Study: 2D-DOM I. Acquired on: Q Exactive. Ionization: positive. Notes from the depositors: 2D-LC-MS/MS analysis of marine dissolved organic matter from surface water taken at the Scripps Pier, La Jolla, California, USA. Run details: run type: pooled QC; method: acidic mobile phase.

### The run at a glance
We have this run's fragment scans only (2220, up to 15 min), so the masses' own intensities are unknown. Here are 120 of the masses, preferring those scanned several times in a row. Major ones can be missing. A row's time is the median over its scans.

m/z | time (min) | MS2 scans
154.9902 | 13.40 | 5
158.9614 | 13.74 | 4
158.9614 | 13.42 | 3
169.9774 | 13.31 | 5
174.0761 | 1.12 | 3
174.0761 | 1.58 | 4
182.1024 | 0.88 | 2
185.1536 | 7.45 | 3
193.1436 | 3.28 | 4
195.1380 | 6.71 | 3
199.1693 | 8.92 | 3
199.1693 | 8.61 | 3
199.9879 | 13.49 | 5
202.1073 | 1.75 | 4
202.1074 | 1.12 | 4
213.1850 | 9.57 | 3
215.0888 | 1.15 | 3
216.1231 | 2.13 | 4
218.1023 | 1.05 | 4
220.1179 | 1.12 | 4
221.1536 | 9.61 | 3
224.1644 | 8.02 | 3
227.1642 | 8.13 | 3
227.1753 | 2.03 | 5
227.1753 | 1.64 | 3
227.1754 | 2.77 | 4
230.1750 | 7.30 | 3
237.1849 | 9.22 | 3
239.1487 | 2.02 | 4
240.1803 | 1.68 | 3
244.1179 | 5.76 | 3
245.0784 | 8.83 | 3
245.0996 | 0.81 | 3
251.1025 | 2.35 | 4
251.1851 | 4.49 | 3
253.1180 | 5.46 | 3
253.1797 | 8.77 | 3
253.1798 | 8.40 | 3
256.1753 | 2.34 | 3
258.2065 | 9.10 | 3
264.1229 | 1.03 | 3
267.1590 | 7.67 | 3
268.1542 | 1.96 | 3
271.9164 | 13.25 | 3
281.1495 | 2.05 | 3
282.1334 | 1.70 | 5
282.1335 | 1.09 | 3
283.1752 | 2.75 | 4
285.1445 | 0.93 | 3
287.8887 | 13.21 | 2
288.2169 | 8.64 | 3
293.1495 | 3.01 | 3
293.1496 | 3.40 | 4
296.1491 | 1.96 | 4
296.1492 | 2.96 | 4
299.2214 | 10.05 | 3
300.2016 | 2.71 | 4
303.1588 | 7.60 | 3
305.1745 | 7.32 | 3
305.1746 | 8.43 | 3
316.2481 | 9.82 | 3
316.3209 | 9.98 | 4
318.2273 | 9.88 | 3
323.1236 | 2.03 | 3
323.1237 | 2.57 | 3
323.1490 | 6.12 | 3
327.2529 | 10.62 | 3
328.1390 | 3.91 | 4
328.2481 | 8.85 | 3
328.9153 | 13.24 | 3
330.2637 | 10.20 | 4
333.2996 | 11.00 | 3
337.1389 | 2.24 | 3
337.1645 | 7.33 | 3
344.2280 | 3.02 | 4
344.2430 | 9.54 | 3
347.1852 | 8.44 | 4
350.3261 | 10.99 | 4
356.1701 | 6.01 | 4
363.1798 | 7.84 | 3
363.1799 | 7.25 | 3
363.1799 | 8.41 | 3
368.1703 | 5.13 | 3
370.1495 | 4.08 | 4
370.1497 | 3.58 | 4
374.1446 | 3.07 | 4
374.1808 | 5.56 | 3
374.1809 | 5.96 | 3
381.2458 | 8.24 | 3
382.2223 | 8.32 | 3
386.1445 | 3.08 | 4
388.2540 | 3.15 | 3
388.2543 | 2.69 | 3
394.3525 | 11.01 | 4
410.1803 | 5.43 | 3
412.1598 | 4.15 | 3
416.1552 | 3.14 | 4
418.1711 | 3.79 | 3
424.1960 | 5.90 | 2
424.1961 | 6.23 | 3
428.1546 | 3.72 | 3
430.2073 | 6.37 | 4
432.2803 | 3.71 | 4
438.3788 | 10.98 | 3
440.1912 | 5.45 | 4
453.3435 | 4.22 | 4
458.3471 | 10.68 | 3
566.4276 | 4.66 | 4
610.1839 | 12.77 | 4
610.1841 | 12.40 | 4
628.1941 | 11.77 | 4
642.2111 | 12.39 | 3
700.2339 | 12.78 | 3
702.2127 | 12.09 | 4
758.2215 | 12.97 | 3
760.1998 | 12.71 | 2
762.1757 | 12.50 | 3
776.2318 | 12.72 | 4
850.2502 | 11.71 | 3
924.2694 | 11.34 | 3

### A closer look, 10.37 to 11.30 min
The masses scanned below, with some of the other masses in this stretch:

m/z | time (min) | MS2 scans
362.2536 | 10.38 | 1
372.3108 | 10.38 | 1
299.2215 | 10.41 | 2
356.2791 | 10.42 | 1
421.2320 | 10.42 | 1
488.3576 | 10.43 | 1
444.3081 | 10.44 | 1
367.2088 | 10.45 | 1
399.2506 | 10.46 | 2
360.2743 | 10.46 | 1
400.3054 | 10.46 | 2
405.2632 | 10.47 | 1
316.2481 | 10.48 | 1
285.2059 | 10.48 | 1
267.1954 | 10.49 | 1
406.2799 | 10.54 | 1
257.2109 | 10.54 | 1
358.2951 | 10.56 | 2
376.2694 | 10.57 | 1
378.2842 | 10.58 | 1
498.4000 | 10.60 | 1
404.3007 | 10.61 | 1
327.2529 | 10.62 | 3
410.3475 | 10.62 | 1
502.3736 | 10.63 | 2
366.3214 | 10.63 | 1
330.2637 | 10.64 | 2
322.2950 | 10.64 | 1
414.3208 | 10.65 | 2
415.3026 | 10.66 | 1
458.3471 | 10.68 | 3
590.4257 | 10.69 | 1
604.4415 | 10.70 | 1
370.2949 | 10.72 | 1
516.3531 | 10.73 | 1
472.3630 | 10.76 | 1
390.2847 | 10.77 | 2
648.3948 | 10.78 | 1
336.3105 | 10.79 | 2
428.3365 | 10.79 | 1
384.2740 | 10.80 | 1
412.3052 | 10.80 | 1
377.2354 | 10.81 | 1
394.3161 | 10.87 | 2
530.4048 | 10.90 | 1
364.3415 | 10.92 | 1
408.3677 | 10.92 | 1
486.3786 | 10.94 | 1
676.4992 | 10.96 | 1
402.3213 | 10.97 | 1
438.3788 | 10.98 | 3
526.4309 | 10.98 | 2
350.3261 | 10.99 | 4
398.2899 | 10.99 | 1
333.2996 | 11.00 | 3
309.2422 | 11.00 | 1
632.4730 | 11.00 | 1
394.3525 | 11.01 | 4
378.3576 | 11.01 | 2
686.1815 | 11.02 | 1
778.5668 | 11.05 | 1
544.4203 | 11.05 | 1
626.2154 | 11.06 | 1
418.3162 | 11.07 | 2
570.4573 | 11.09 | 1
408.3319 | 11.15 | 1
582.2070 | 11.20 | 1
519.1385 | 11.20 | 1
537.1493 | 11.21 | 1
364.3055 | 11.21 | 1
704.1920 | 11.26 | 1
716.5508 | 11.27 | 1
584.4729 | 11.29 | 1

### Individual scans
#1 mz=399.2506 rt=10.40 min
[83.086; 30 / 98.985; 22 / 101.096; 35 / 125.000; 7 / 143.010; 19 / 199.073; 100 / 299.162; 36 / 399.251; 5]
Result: C18H39O7P, seen as [M+H]+. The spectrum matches Tri(butoxyethyl)phosphate, CCCCOCCOP(=O)(OCCOCCCC)OCCOCCCC (MSI level 2).
Annotated peaks: 83.086 C6H11+ | 98.985 H4O4P+ | 101.096 C6H13O+ from *CCOCCCC | 125.000 C2H6O4P+ | 143.010 C2H8O5P+ | 199.073 C6H16O5P+ | 299.162 C12H28O6P+ from *OP(=O)(OCCOCCCC)OCCOCCCC | 399.251 precursor

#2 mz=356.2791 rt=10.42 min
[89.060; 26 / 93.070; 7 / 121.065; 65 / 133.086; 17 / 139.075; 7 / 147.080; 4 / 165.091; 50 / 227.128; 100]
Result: Ion formula C20H38NO4+; adduct and structure open.
Annotated peaks: 93.070 C7H9+ | 121.065 C8H9O+ | 139.075 C8H11O2+ | 147.080 C10H11O+ | 165.091 C10H13O2+ | 227.128 C12H19O4+ (C8H19N lost)

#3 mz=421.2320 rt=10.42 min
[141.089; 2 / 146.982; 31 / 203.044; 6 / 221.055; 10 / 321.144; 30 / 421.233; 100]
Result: Comes out with scan 1, and the two masses fit one molecule, C18H39O7P, as [M+H]+ there and [M+Na]+ here. So this ion is probably C18H39NaO7P+.
Annotated peaks: 141.089 C6H14NaO2+ | 146.982 C2H5NaO4P+ | 203.044 C6H13NaO4P+ | 221.055 C6H15NaO5P+ | 321.144 C12H27NaO6P+ (C6H12O lost) | 421.233 precursor
Possible structures for C18H39O7P [M+Na]+ (probability): 0.17 Tri(butoxyethyl)phosphate, CCCCOCCOP(=O)(OCCOCCCC)OCCOCCCC | 0.83 something else

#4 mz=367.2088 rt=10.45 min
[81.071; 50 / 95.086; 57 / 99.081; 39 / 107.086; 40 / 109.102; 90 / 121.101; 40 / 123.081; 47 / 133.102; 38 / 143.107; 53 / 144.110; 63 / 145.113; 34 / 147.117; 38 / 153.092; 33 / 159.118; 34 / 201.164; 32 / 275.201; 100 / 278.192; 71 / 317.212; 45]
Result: Tentative composition C18H32NaO6+.
Annotated peaks: 81.071 C6H9+ | 95.086 C7H11+ | 99.081 C6H11O+ | 107.086 C8H11+ | 109.102 C8H13+ | 121.101 C9H13+ | 123.081 C8H11O+ | 133.102 C10H13+ | 143.107 C8H15O2+ | 147.117 C11H15+ | 153.092 C9H13O2+ | 159.118 C12H15+ | 201.164 C15H21+ | 275.201 C18H27O2+

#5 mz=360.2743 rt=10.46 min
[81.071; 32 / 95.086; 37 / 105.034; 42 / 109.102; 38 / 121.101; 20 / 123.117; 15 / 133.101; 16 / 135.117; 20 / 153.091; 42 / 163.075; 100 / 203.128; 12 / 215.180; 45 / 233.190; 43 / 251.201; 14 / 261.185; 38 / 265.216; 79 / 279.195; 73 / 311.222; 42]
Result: Ion formula C19H38NO5+; adduct and structure open.
Annotated peaks: 81.071 C6H9+ | 95.086 C7H11+ | 105.034 C7H5O+ | 109.102 C8H13+ | 121.101 C9H13+ | 123.117 C9H15+ | 133.101 C10H13+ | 135.117 C10H15+ | 153.091 C9H13O2+ | 163.075 C10H11O2+ | 203.128 C10H19O4+ (C9H19NO lost) | 215.180 C16H23+ | 233.190 C16H25O+ | 251.201 C16H27O2+ | 261.185 C17H25O2+ | 265.216 C17H29O2+ | 279.195 C17H27O3+ | 311.222 C18H31O4+

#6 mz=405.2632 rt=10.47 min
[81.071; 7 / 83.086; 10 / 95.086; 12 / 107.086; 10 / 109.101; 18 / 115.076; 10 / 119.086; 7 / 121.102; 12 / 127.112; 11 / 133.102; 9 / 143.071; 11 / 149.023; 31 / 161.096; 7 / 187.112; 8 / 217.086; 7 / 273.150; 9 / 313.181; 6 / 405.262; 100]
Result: C24H37O5+; most likely C24H36O5 as [M+H]+. No structure assigned.
Annotated peaks: 81.071 C6H9+ | 83.086 C6H11+ | 95.086 C7H11+ | 107.086 C8H11+ | 109.101 C8H13+ | 115.076 C6H11O2+ | 119.086 C9H11+ | 121.102 C9H13+ | 127.112 C8H15O+ | 133.102 C10H13+ | 143.071 C7H11O3+ | 149.023 C8H5O3+ | 161.096 C11H13O+ | 187.112 C13H15O+ | 217.086 C13H13O3+ (C11H24O2 lost) | 273.150 C17H21O3+ (C7H16O2 lost) | 405.262 precursor
Possible structures for C24H36O5 [M+H]+ (probability): 0.29 CCCCCC#CC#CC=CCCCCCC1OC(C)(OC)C(C)(OC)OC1=O | 0.71 something else

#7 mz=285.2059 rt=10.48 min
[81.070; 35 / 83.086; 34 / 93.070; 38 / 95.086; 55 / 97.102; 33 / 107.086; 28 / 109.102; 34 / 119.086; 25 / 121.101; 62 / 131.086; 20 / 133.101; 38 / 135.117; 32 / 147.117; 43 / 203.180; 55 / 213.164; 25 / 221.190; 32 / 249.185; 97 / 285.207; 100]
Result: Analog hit: 8-hydroxy-8-(3-octyloxiran-2-yl)octanoic acid | CCCCCCCCC1OC1C(O)CCCCCCC(=O)O | [M+H]+ | delta -30.0470 | -C2H6. Ion C16H29O4+, neutral C16H28O4. The link is tentative.
Annotated peaks: 81.070 C6H9+ | 83.086 C6H11+ | 93.070 C7H9+ (C9H20O4 lost) | 95.086 C7H11+ (C9H18O4 lost) | 97.102 C7H13+ (C9H16O4 lost) | 107.086 C8H11+ (C8H18O4 lost) | 109.102 C8H13+ (C8H16O4 lost) | 119.086 C9H11+ | 121.101 C9H13+ (C7H16O4 lost) | 131.086 C10H11+ | 135.117 C10H15+ (C6H14O4 lost) | 147.117 C11H15+ | 203.180 C15H23+ | 213.164 C16H21+ | 221.190 C15H25O+ (CH2O2 + H2O lost) | 249.185 C16H25O2+ (2 H2O lost) | 285.207 precursor

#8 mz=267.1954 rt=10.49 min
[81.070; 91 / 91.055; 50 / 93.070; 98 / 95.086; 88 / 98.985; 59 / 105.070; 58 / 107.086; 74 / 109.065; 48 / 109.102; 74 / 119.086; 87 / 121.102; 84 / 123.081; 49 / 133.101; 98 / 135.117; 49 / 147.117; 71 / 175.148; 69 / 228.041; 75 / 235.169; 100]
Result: Elutes with scan 7, and the two masses fit one molecule, C16H28O4, as [M+H]+ there and [M+H-H2O]+ here. The ion is then C16H27O3+.
Annotated peaks: 81.070 C6H9+ (C10H18O3 lost) | 91.055 C7H7+ (C9H20O3 lost) | 93.070 C7H9+ (C9H18O3 lost) | 95.086 C7H11+ (C9H16O3 lost) | 105.070 C8H9+ (C8H18O3 lost) | 107.086 C8H11+ (C8H16O3 lost) | 109.065 C7H9O+ (C9H18O2 lost) | 109.102 C8H13+ (C8H14O3 lost) | 119.086 C9H11+ (C7H16O3 lost) | 121.102 C9H13+ (C7H14O3 lost) | 123.081 C8H11O+ (C8H16O2 lost) | 133.101 C10H13+ (C6H14O3 lost) | 135.117 C10H15+ (C6H12O3 lost) | 147.117 C11H15+ (C5H12O3 lost) | 175.148 C13H19+ (C3H8O3 lost) | 235.169 C15H23O2+ (CH4O lost)

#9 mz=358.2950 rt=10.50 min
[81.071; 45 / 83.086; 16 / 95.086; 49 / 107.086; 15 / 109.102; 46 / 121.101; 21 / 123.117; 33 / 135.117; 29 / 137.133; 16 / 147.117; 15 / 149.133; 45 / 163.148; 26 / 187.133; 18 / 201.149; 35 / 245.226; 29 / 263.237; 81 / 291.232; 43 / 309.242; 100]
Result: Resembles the [M+NH4]+ spectrum of Neodihydroprotolichesterinic acid (CC1C(=O)OC(CCCCCCCCCC(C)(C)C)C1C(=O)O, m/z 344.2795); the precursor differs by +CH2. So [M+NH4]+ of C20H36O4. The scaffold is a hypothesis.
Annotated peaks: 81.071 C6H9+ | 83.086 C6H11+ | 95.086 C7H11+ | 107.086 C8H11+ | 109.102 C8H13+ | 121.101 C9H13+ | 123.117 C9H15+ | 135.117 C10H15+ | 137.133 C10H17+ | 147.117 C11H15+ | 149.133 C11H17+ | 163.148 C12H19+ | 245.226 C18H29+ | 263.237 C18H31O+ | 291.232 C19H31O2+ | 309.242 C19H33O3+

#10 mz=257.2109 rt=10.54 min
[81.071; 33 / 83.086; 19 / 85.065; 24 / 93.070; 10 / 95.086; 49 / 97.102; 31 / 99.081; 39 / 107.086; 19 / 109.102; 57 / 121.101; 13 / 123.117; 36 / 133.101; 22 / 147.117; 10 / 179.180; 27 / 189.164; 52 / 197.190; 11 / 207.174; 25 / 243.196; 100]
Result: C15H29O3+; most likely C15H28O3 as [M+H]+. No structure assigned.
Annotated peaks: 81.071 C6H9+ (C9H20O3 lost) | 83.086 C6H11+ (C9H18O3 lost) | 85.065 C5H9O+ (C10H20O2 lost) | 93.070 C7H9+ | 95.086 C7H11+ (C8H18O3 lost) | 97.102 C7H13+ (C8H16O3 lost) | 99.081 C6H11O+ (C9H18O2 lost) | 107.086 C8H11+ | 109.102 C8H13+ (C7H16O3 lost) | 121.101 C9H13+ | 123.117 C9H15+ (C6H14O3 lost) | 133.101 C10H13+ | 179.180 C13H23+ (C2H6O3 lost) | 189.164 C14H21+ | 197.190 C13H25O+ (C2H4O2 lost) | 207.174 C14H23O+ | 243.196 C14H27O3+ (CH2 lost)
Possible structures for C15H28O3 [M+H]+ (probability): 0.15 methyl 12-oxotetradecanoate, CCC(=O)CCCCCCCCCCC(=O)OC | 0.85 something else

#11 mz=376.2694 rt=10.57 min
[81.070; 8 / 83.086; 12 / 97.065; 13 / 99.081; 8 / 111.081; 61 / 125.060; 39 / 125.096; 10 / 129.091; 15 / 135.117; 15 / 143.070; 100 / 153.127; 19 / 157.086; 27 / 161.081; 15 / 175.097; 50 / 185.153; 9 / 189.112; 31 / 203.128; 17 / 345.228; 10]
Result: C19H38NO6+; most likely C19H34O6 as [M+NH4]+. No structure assigned.
Annotated peaks: 81.070 C6H9+ | 83.086 C6H11+ | 97.065 C6H9O+ | 99.081 C6H11O+ | 111.081 C7H11O+ | 125.060 C7H9O2+ | 125.096 C8H13O+ | 129.091 C7H13O2+ | 135.117 C10H15+ | 143.070 C7H11O3+ | 153.127 C10H17O+ | 157.086 C8H13O3+ | 161.081 C7H13O4+ | 175.097 C8H15O4+ | 185.153 C11H21O2+ (C8H17NO4 lost) | 189.112 C9H17O4+ (C10H21NO2 lost) | 203.128 C10H19O4+ (C9H19NO2 lost) | 345.228 C18H33O6+ (CH5N lost)

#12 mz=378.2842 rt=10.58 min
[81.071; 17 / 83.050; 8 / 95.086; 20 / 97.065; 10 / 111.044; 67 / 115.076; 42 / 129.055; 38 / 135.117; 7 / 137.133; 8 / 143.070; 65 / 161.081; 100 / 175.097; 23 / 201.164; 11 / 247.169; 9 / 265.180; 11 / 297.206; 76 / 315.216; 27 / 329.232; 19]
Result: C19H40NO6+; most likely C19H36O6 as [M+NH4]+. No structure assigned.
Annotated peaks: 81.071 C6H9+ | 83.050 C5H7O+ | 95.086 C7H11+ | 97.065 C6H9O+ | 111.044 C6H7O2+ | 115.076 C6H11O2+ | 129.055 C6H9O3+ | 135.117 C10H15+ | 137.133 C10H17+ | 143.070 C7H11O3+ | 161.081 C7H13O4+ | 175.097 C8H15O4+ | 201.164 C15H21+ | 247.169 C16H23O2+ | 265.180 C16H25O3+ | 297.206 C17H29O4+ | 315.216 C17H31O5+ | 329.232 C18H33O5+

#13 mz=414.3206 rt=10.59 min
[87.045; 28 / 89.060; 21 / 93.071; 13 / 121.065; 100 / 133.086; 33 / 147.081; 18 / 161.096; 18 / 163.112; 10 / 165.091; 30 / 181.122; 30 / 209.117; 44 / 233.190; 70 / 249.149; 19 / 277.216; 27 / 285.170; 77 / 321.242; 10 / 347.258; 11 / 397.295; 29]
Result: C23H44NO5+; most likely C23H40O5 as [M+NH4]+. No structure assigned.
Annotated peaks: 87.045 C4H7O2+ | 93.071 C7H9+ | 121.065 C8H9O+ | 147.081 C10H11O+ | 161.096 C11H13O+ | 163.112 C11H15O+ | 165.091 C10H13O2+ | 181.122 C11H17O2+ | 209.117 C12H17O3+ | 285.170 C15H25O5+ (C8H19N lost) | 321.242 C20H33O3+ | 347.258 C22H35O3+ | 397.295 C23H41O5+ (NH3 lost)

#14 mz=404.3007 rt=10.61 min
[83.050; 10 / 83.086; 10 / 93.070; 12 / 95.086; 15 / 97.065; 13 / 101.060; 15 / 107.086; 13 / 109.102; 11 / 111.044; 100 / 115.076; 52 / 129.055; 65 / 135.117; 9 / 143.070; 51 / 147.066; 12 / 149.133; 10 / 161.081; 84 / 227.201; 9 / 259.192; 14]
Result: C21H42NO6+; most likely C21H38O6 as [M+NH4]+. No structure assigned.
Annotated peaks: 83.050 C5H7O+ | 83.086 C6H11+ | 93.070 C7H9+ | 95.086 C7H11+ | 97.065 C6H9O+ | 101.060 C5H9O2+ | 107.086 C8H11+ | 109.102 C8H13+ | 111.044 C6H7O2+ | 115.076 C6H11O2+ | 129.055 C6H9O3+ | 135.117 C10H15+ | 143.070 C7H11O3+ | 147.066 C6H11O4+ | 149.133 C11H17+ | 161.081 C7H13O4+ | 227.201 C14H27O2+ (C7H15NO4 lost) | 259.192 C14H27O4+ (C7H15NO2 lost)

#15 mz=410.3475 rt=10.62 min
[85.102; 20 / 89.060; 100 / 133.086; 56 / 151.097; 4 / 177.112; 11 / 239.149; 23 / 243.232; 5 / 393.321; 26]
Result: [M+NH4]+ of C21H44O6; a weak lead is 2-[2-[2-[2-(2-undecoxyethoxy)ethoxy]ethoxy]ethoxy]ethanol, CCCCCCCCCCCOCCOCCOCCOCCOCCO or something close to it.
Annotated peaks: 85.102 C6H13+ | 151.097 C6H15O4+ | 239.149 C10H23O6+ (C11H25N lost) | 393.321 C21H45O6+ (NH3 lost)

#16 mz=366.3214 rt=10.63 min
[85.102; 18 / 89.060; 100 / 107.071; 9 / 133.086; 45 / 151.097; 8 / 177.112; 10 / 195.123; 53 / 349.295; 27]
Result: C19H44NO5+; most likely C19H40O5 as [M+NH4]+. No structure assigned. Class: Organooxygen compounds.
Annotated peaks: 85.102 C6H13+ | 107.071 C4H11O3+ | 151.097 C6H15O4+ | 195.123 C8H19O5+ (C11H25N lost) | 349.295 C19H41O5+ (NH3 lost)
Possible structures for C19H40O5 [M+NH4]+ (probability): 0.49 2-[2-[2-(2-undecoxyethoxy)ethoxy]ethoxy]ethanol, CCCCCCCCCCCOCCOCCOCCOCCO | 0.51 something else

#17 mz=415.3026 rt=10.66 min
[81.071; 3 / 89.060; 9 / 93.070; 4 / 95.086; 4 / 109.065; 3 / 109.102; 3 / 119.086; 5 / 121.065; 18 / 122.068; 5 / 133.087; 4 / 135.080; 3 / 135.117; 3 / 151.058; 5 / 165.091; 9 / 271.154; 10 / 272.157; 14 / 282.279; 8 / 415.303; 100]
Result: Elutes with scan 15, and the two masses fit one molecule, C21H44O6, as [M+NH4]+ there and [M+Na]+ here. [M+Na]+ of C21H44O6; a weak lead is 2-[2-[2-[2-(2-undecoxyethoxy)ethoxy]ethoxy]ethoxy]ethanol, CCCCCCCCCCCOCCOCCOCCOCCOCCO or something close to it. Another ion of the same compound would help confirm this.
Annotated peaks: 81.071 C6H9+ | 93.070 C7H9+ | 95.086 C7H11+ | 109.065 C7H9O+ | 109.102 C8H13+ | 119.086 C9H11+ | 121.065 C8H9O+ | 135.080 C9H11O+ | 135.117 C10H15+ | 165.091 C10H13O2+ | 415.303 precursor

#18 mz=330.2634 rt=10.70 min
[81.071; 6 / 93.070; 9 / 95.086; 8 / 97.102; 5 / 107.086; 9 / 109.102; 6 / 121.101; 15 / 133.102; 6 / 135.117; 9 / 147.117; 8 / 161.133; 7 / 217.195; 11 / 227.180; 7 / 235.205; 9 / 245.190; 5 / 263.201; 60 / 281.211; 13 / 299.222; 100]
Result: Ion formula C18H36NO4+; adduct and structure open.
Annotated peaks: 81.071 C6H9+ | 93.070 C7H9+ | 95.086 C7H11+ | 97.102 C7H13+ | 107.086 C8H11+ | 109.102 C8H13+ | 121.101 C9H13+ | 133.102 C10H13+ | 135.117 C10H15+ | 147.117 C11H15+ | 161.133 C12H17+ | 217.195 C16H25+ | 227.180 C17H23+ | 235.205 C16H27O+ | 245.190 C17H25O+ | 263.201 C17H27O2+ | 299.222 C17H31O4+ (CH5N lost)

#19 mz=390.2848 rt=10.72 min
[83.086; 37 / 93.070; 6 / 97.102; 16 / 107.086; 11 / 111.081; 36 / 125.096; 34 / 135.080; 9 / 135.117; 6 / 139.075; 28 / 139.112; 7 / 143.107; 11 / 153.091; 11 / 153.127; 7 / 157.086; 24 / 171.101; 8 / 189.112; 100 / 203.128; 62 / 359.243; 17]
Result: Ion formula C20H40NO6+; adduct and structure open.
Annotated peaks: 83.086 C6H11+ | 93.070 C7H9+ | 97.102 C7H13+ | 107.086 C8H11+ | 111.081 C7H11O+ | 125.096 C8H13O+ | 135.080 C9H11O+ | 135.117 C10H15+ | 139.075 C8H11O2+ | 139.112 C9H15O+ | 143.107 C8H15O2+ | 153.091 C9H13O2+ | 153.127 C10H17O+ | 157.086 C8H13O3+ | 171.101 C9H15O3+ | 189.112 C9H17O4+ | 203.128 C10H19O4+ (C10H21NO2 lost) | 359.243 C19H35O6+ (CH5N lost)

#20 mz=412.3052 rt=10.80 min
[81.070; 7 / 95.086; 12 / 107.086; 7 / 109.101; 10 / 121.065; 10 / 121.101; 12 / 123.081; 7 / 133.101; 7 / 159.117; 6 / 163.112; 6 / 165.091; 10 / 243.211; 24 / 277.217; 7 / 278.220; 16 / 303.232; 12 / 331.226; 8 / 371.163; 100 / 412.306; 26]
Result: Fragments with one fitting formula: 159.117 C12H15+, 133.101 C10H13+, 123.081 C8H11O+, 121.101 C9H13+, 121.065 C8H9O+, 109.101 C8H13+, 107.086 C8H11+, 95.086 C7H11+, 81.070 C6H9+. No formula scored well. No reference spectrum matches.

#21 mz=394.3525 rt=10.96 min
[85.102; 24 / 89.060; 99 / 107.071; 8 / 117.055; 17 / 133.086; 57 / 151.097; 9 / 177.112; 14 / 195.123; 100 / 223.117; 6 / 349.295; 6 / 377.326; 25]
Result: C21H48NO5+; most likely C21H44O5 as [M+NH4]+. No structure assigned. Class: Organooxygen compounds.
Annotated peaks: 85.102 C6H13+ | 107.071 C4H11O3+ | 117.055 C5H9O3+ | 151.097 C6H15O4+ | 195.123 C8H19O5+ (C13H29N lost) | 349.295 C19H41O5+ (C2H7N lost) | 377.326 C21H45O5+ (NH3 lost)
Possible structures for C21H44O5 [M+NH4]+ (probability): 0.13 2-[2-[2-(2-tridecoxyethoxy)ethoxy]ethoxy]ethanol, CCCCCCCCCCCCCOCCOCCOCCOCCO | 0.06 2-[2-[2-(2-tridecan-7-yloxyethoxy)ethoxy]ethoxy]ethanol, CCCCCCC(CCCCCC)OCCOCCOCCOCCO | 0.04 CCCCCCCCCCCC(C)OCCOCCOCCOCCO (in silico) | 0.77 something else

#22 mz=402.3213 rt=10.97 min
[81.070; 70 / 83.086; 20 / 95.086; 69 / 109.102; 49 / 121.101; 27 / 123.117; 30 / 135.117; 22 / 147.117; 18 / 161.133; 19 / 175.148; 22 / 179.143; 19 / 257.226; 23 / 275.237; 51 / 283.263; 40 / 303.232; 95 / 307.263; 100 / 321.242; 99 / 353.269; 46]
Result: C22H44NO5+; most likely C22H40O5 as [M+NH4]+. No structure assigned.
Annotated peaks: 81.070 C6H9+ | 83.086 C6H11+ | 95.086 C7H11+ | 109.102 C8H13+ | 121.101 C9H13+ | 123.117 C9H15+ | 135.117 C10H15+ | 147.117 C11H15+ | 161.133 C12H17+ | 175.148 C13H19+ | 179.143 C12H19O+ | 257.226 C19H29+ | 275.237 C19H31O+ | 283.263 C18H35O2+ (C4H9NO3 lost) | 321.242 C20H33O3+ | 353.269 C21H37O4+

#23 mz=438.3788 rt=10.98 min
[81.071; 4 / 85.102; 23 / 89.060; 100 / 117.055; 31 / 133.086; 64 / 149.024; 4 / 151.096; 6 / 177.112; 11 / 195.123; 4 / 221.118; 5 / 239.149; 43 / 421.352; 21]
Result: C23H52NO6+; most likely C23H48O6 as [M+NH4]+. No structure assigned.
Annotated peaks: 81.071 C6H9+ | 85.102 C6H13+ | 117.055 C5H9O3+ | 151.096 C6H15O4+ | 195.123 C8H19O5+ | 239.149 C10H23O6+ (C13H29N lost) | 421.352 C23H49O6+ (NH3 lost)

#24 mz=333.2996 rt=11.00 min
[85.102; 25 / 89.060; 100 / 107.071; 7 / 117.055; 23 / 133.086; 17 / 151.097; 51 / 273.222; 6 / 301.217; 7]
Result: C19H41O4+; most likely C19H40O4 as [M+H]+. No structure assigned.
Annotated peaks: 85.102 C6H13+ | 107.071 C4H11O3+ | 117.055 C5H9O3+ | 151.097 C6H15O4+ (C13H26 lost)
Possible structures for C19H40O4 [M+H]+ (probability): 0.47 2-[2-(2-tridecoxyethoxy)ethoxy]ethanol, CCCCCCCCCCCCCOCCOCCOCCO | 0.53 something else

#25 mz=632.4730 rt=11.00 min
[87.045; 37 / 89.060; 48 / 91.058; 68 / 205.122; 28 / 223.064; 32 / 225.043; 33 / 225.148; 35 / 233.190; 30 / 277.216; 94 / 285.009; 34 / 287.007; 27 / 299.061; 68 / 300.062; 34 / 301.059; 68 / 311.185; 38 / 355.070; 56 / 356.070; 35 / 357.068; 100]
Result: Ion formula C34H66NO9+; adduct and structure open. A better scan would help confirm this.

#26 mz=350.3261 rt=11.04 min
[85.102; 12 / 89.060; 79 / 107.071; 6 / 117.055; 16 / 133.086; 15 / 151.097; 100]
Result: Appears at about the same time as scan 24, and together they fit one molecule, C19H40O4, as [M+H]+ there and [M+NH4]+ here. So this ion is probably C19H44NO4+.
Annotated peaks: 85.102 C6H13+ | 107.071 C4H11O3+ | 117.055 C5H9O3+ | 151.097 C6H15O4+ (C13H29N lost)
Possible structures for C19H40O4 [M+NH4]+ (probability): 0.48 2-[2-(2-tridecoxyethoxy)ethoxy]ethanol, CCCCCCCCCCCCCOCCOCCOCCO | 0.52 something else

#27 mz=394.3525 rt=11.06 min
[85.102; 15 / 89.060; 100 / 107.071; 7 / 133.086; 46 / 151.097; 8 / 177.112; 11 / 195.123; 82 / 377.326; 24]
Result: C21H48NO5+; most likely C21H44O5 as [M+NH4]+. No structure assigned. Class: Organooxygen compounds.
Annotated peaks: 85.102 C6H13+ | 107.071 C4H11O3+ | 151.097 C6H15O4+ | 195.123 C8H19O5+ (C13H29N lost) | 377.326 C21H45O5+ (NH3 lost)
Possible structures for C21H44O5 [M+NH4]+ (probability): 0.13 2-[2-[2-(2-tridecoxyethoxy)ethoxy]ethoxy]ethanol, CCCCCCCCCCCCCOCCOCCOCCOCCO | 0.06 2-[2-[2-(2-tridecan-7-yloxyethoxy)ethoxy]ethoxy]ethanol, CCCCCCC(CCCCCC)OCCOCCOCCOCCO | 0.04 CCCCCCCCCCCC(C)OCCOCCOCCOCCO (in silico) | 0.77 something else

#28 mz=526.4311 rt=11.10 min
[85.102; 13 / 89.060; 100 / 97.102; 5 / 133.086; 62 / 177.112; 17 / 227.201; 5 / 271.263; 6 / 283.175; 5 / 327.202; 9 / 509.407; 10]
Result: C27H60NO8+; most likely C27H56O8 as [M+NH4]+. No structure assigned.
Annotated peaks: 85.102 C6H13+ | 97.102 C7H13+ | 227.201 C14H27O2+ | 283.175 C12H27O7+ | 327.202 C14H31O8+ (C13H29N lost) | 509.407 C27H57O8+ (NH3 lost)
Possible structures for C27H56O8 [M+NH4]+ (probability): 0.19 CCCCCCCCCCCCCOCCOCCOCCOCCOCCOCCOCCO | 0.10 CCCCCCCCCCCC(C)OCCOCCOCCOCCOCCOCCOCCO (in silico) | 0.71 something else

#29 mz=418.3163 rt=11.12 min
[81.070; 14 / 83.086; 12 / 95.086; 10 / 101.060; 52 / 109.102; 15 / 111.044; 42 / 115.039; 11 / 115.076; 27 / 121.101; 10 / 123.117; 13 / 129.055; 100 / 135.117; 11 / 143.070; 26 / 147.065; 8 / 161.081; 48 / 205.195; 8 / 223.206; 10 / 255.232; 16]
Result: C22H44NO6+; most likely C22H40O6 as [M+NH4]+. No structure assigned.
Annotated peaks: 81.070 C6H9+ | 83.086 C6H11+ | 95.086 C7H11+ | 101.060 C5H9O2+ | 109.102 C8H13+ | 111.044 C6H7O2+ | 115.039 C5H7O3+ | 115.076 C6H11O2+ | 121.101 C9H13+ | 123.117 C9H15+ | 129.055 C6H9O3+ | 135.117 C10H15+ | 143.070 C7H11O3+ | 147.065 C6H11O4+ | 161.081 C7H13O4+ | 205.195 C15H25+ | 223.206 C15H27O+ (C7H17NO5 lost) | 255.232 C16H31O2+ (C6H13NO4 lost)

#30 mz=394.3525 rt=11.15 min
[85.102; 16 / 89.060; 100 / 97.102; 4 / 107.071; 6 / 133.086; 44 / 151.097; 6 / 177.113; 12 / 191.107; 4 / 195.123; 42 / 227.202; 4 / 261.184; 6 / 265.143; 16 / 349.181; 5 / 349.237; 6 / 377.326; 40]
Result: C21H48NO5+; most likely C21H44O5 as [M+NH4]+. No structure assigned.
Annotated peaks: 85.102 C6H13+ | 97.102 C7H13+ | 107.071 C4H11O3+ | 151.097 C6H15O4+ | 195.123 C8H19O5+ (C13H29N lost) | 377.326 C21H45O5+ (NH3 lost)

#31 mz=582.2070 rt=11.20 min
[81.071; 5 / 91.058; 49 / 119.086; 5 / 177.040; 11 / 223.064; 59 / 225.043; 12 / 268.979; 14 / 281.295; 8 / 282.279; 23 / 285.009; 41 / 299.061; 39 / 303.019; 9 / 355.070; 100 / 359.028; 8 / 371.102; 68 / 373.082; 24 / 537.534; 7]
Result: Likely siloxane background ion.

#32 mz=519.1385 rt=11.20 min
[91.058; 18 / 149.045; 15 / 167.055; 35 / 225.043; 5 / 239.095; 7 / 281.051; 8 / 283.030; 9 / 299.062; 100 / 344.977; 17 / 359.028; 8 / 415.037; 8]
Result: Likely siloxane background ion.

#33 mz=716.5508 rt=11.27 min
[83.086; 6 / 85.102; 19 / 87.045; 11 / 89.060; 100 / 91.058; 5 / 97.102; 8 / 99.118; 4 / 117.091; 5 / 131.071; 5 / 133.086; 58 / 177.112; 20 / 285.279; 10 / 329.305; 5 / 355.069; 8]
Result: [M+NH4]+ of C36H74O12; a weak lead is CCCCCCCCCCCCCCOCCOCCOCCOCCOCCOCCOCCOCCOCCOCCOCCO or something close to it. Class: Organooxygen compounds.
Annotated peaks: 83.086 C6H11+ | 85.102 C6H13+ | 87.045 C4H7O2+ | 89.060 C4H9O2+ | 97.102 C7H13+ | 99.118 C7H15+ | 117.091 C6H13O2+ | 131.071 C6H11O3+ | 133.086 C6H13O3+ | 177.112 C8H17O4+ | 285.279 C18H37O2+ | 329.305 C20H41O3+

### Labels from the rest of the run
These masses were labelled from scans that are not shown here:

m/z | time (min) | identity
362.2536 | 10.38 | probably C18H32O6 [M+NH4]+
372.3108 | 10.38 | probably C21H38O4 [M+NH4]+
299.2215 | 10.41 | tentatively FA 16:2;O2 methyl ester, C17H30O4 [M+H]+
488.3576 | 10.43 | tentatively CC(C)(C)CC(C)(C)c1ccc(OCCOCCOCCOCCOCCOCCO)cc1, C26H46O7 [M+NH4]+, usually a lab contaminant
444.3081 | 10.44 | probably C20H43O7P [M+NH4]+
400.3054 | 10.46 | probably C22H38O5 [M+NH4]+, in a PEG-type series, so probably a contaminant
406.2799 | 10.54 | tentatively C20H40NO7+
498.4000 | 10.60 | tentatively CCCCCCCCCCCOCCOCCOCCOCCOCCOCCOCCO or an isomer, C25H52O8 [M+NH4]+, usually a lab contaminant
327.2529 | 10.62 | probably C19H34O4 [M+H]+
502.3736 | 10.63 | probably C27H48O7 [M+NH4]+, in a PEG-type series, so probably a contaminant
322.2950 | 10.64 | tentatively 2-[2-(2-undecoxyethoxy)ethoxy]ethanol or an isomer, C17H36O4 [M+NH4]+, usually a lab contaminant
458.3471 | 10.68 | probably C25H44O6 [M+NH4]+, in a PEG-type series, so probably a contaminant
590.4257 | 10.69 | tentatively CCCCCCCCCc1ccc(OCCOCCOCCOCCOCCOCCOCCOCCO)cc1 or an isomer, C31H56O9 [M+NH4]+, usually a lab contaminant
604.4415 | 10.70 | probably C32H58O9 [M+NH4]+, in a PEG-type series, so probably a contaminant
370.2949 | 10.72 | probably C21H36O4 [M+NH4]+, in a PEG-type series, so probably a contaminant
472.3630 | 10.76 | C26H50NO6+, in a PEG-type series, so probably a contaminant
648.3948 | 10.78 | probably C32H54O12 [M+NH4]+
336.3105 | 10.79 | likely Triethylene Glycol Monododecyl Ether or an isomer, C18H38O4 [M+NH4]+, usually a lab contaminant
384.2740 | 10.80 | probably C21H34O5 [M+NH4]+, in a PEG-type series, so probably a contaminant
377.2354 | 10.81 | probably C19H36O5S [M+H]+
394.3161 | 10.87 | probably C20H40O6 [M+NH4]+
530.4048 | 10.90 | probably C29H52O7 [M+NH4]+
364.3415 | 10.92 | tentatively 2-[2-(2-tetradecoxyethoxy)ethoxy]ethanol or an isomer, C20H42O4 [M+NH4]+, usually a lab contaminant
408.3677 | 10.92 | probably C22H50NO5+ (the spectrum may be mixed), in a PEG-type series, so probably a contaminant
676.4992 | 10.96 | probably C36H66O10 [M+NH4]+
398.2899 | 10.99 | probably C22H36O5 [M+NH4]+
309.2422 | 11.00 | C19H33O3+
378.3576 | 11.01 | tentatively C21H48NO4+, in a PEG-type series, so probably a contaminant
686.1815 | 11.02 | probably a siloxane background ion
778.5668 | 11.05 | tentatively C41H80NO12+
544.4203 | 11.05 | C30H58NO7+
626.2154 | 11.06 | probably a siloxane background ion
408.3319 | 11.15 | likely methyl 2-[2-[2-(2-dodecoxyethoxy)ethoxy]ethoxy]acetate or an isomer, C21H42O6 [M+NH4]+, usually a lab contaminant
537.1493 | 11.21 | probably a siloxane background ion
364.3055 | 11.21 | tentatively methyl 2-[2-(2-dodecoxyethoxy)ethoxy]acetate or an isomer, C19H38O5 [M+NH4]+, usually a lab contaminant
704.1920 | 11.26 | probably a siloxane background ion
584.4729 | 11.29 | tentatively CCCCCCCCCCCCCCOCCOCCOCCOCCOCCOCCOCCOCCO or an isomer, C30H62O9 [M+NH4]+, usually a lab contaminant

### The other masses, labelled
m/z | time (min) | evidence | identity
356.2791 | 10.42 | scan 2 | C20H38NO4+, in a PEG-type series, so probably a contaminant
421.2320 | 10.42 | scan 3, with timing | probably [M+Na]+ of the molecule that gives 399.2506 (putatively Tri(butoxyethyl)phosphate), usually a lab contaminant
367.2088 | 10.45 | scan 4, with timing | probably [M+Na]+ of the molecule that gives 362.2536 (C18H32O6)
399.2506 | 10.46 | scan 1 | putatively Tri(butoxyethyl)phosphate, C18H39O7P [M+H]+, usually a lab contaminant
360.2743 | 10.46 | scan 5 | C19H38NO5+, in a PEG-type series, so probably a contaminant
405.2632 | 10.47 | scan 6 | probably C24H36O5 [M+H]+
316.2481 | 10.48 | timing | probably [M+NH4]+ of the molecule that gives 299.2215 (tentatively FA 16:2;O2 methyl ester)
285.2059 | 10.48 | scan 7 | probably C16H28O4 [M+H]+
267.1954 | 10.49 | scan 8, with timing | probably [M+H-H2O]+ of the molecule that gives 285.2059 (C16H28O4)
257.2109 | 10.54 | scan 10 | probably C15H28O3 [M+H]+
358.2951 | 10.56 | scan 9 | probably C20H36O4 [M+NH4]+
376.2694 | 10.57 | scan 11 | probably C19H34O6 [M+NH4]+
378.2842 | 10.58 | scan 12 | probably C19H36O6 [M+NH4]+
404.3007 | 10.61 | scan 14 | probably C21H38O6 [M+NH4]+, in a PEG-type series, so probably a contaminant
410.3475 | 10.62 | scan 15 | tentatively 2-[2-[2-[2-(2-undecoxyethoxy)ethoxy]ethoxy]ethoxy]ethanol or an isomer, C21H44O6 [M+NH4]+, usually a lab contaminant
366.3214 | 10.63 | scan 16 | probably C19H40O5 [M+NH4]+, in a PEG-type series, so probably a contaminant
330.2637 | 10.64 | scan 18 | C18H36NO4+
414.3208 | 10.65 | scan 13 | probably C23H40O5 [M+NH4]+, in a PEG-type series, so probably a contaminant
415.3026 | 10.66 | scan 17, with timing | probably [M+Na]+ of the molecule that gives 410.3475 (C21H44O6), usually a lab contaminant
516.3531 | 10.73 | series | probably an ethoxylated polymer, one of a series 44.026 Da apart in neutral mass
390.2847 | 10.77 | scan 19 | C20H40NO6+
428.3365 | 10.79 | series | probably an ethoxylated polymer, one of a series 44.026 Da apart in neutral mass
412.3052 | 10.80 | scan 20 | not assigned
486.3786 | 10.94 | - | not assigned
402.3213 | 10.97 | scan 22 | probably C22H40O5 [M+NH4]+
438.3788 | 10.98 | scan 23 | probably C23H48O6 [M+NH4]+, in a PEG-type series, so probably a contaminant
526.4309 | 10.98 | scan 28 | probably C27H56O8 [M+NH4]+, in a PEG-type series, so probably a contaminant
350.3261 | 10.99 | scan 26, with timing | probably [M+NH4]+ of the molecule that gives 333.2996 (C19H40O4)
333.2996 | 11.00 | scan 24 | probably C19H40O4 [M+H]+
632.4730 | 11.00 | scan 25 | probably C34H66NO9+
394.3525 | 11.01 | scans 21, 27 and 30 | probably C21H44O5 [M+NH4]+, in a PEG-type series, so probably a contaminant
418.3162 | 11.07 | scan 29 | probably C22H40O6 [M+NH4]+
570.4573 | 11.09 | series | probably an ethoxylated polymer, one of a series 44.026 Da apart in neutral mass
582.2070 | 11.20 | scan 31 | probably a siloxane background ion
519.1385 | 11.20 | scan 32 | probably a siloxane background ion
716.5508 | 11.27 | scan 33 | tentatively CCCCCCCCCCCCCCOCCOCCOCCOCCOCCOCCOCCOCCOCCOCCOCCO or an isomer, C36H74O12 [M+NH4]+, usually a lab contaminant

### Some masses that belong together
- At 10.38 min, 2 masses probably come from one molecule, C18H32O6: 362.2536 [M+NH4]+ and 367.2088 [M+Na]+.
- At 10.41 min, 2 masses probably come from one molecule, tentatively FA 16:2;O2 methyl ester (C17H30O4): 299.2215 [M+H]+ and 316.2481 [M+NH4]+.
- At 10.46 min, 2 masses probably come from one molecule, putatively Tri(butoxyethyl)phosphate (C18H39O7P), usually a lab contaminant: 399.2506 [M+H]+ and 421.2320 [M+Na]+.
- At 10.48 min, 2 masses probably come from one molecule, C16H28O4: 285.2059 [M+H]+ and 267.1954 [M+H-H2O]+.
- At 10.62 min, 2 masses probably come from one molecule, tentatively 2-[2-[2-[2-(2-undecoxyethoxy)ethoxy]ethoxy]ethoxy]ethanol or an isomer (C21H44O6), usually a lab contaminant: 410.3475 [M+NH4]+ and 415.3026 [M+Na]+.
- At 11.00 min, 2 masses probably come from one molecule, C19H40O4: 333.2996 [M+H]+ and 350.3261 [M+NH4]+.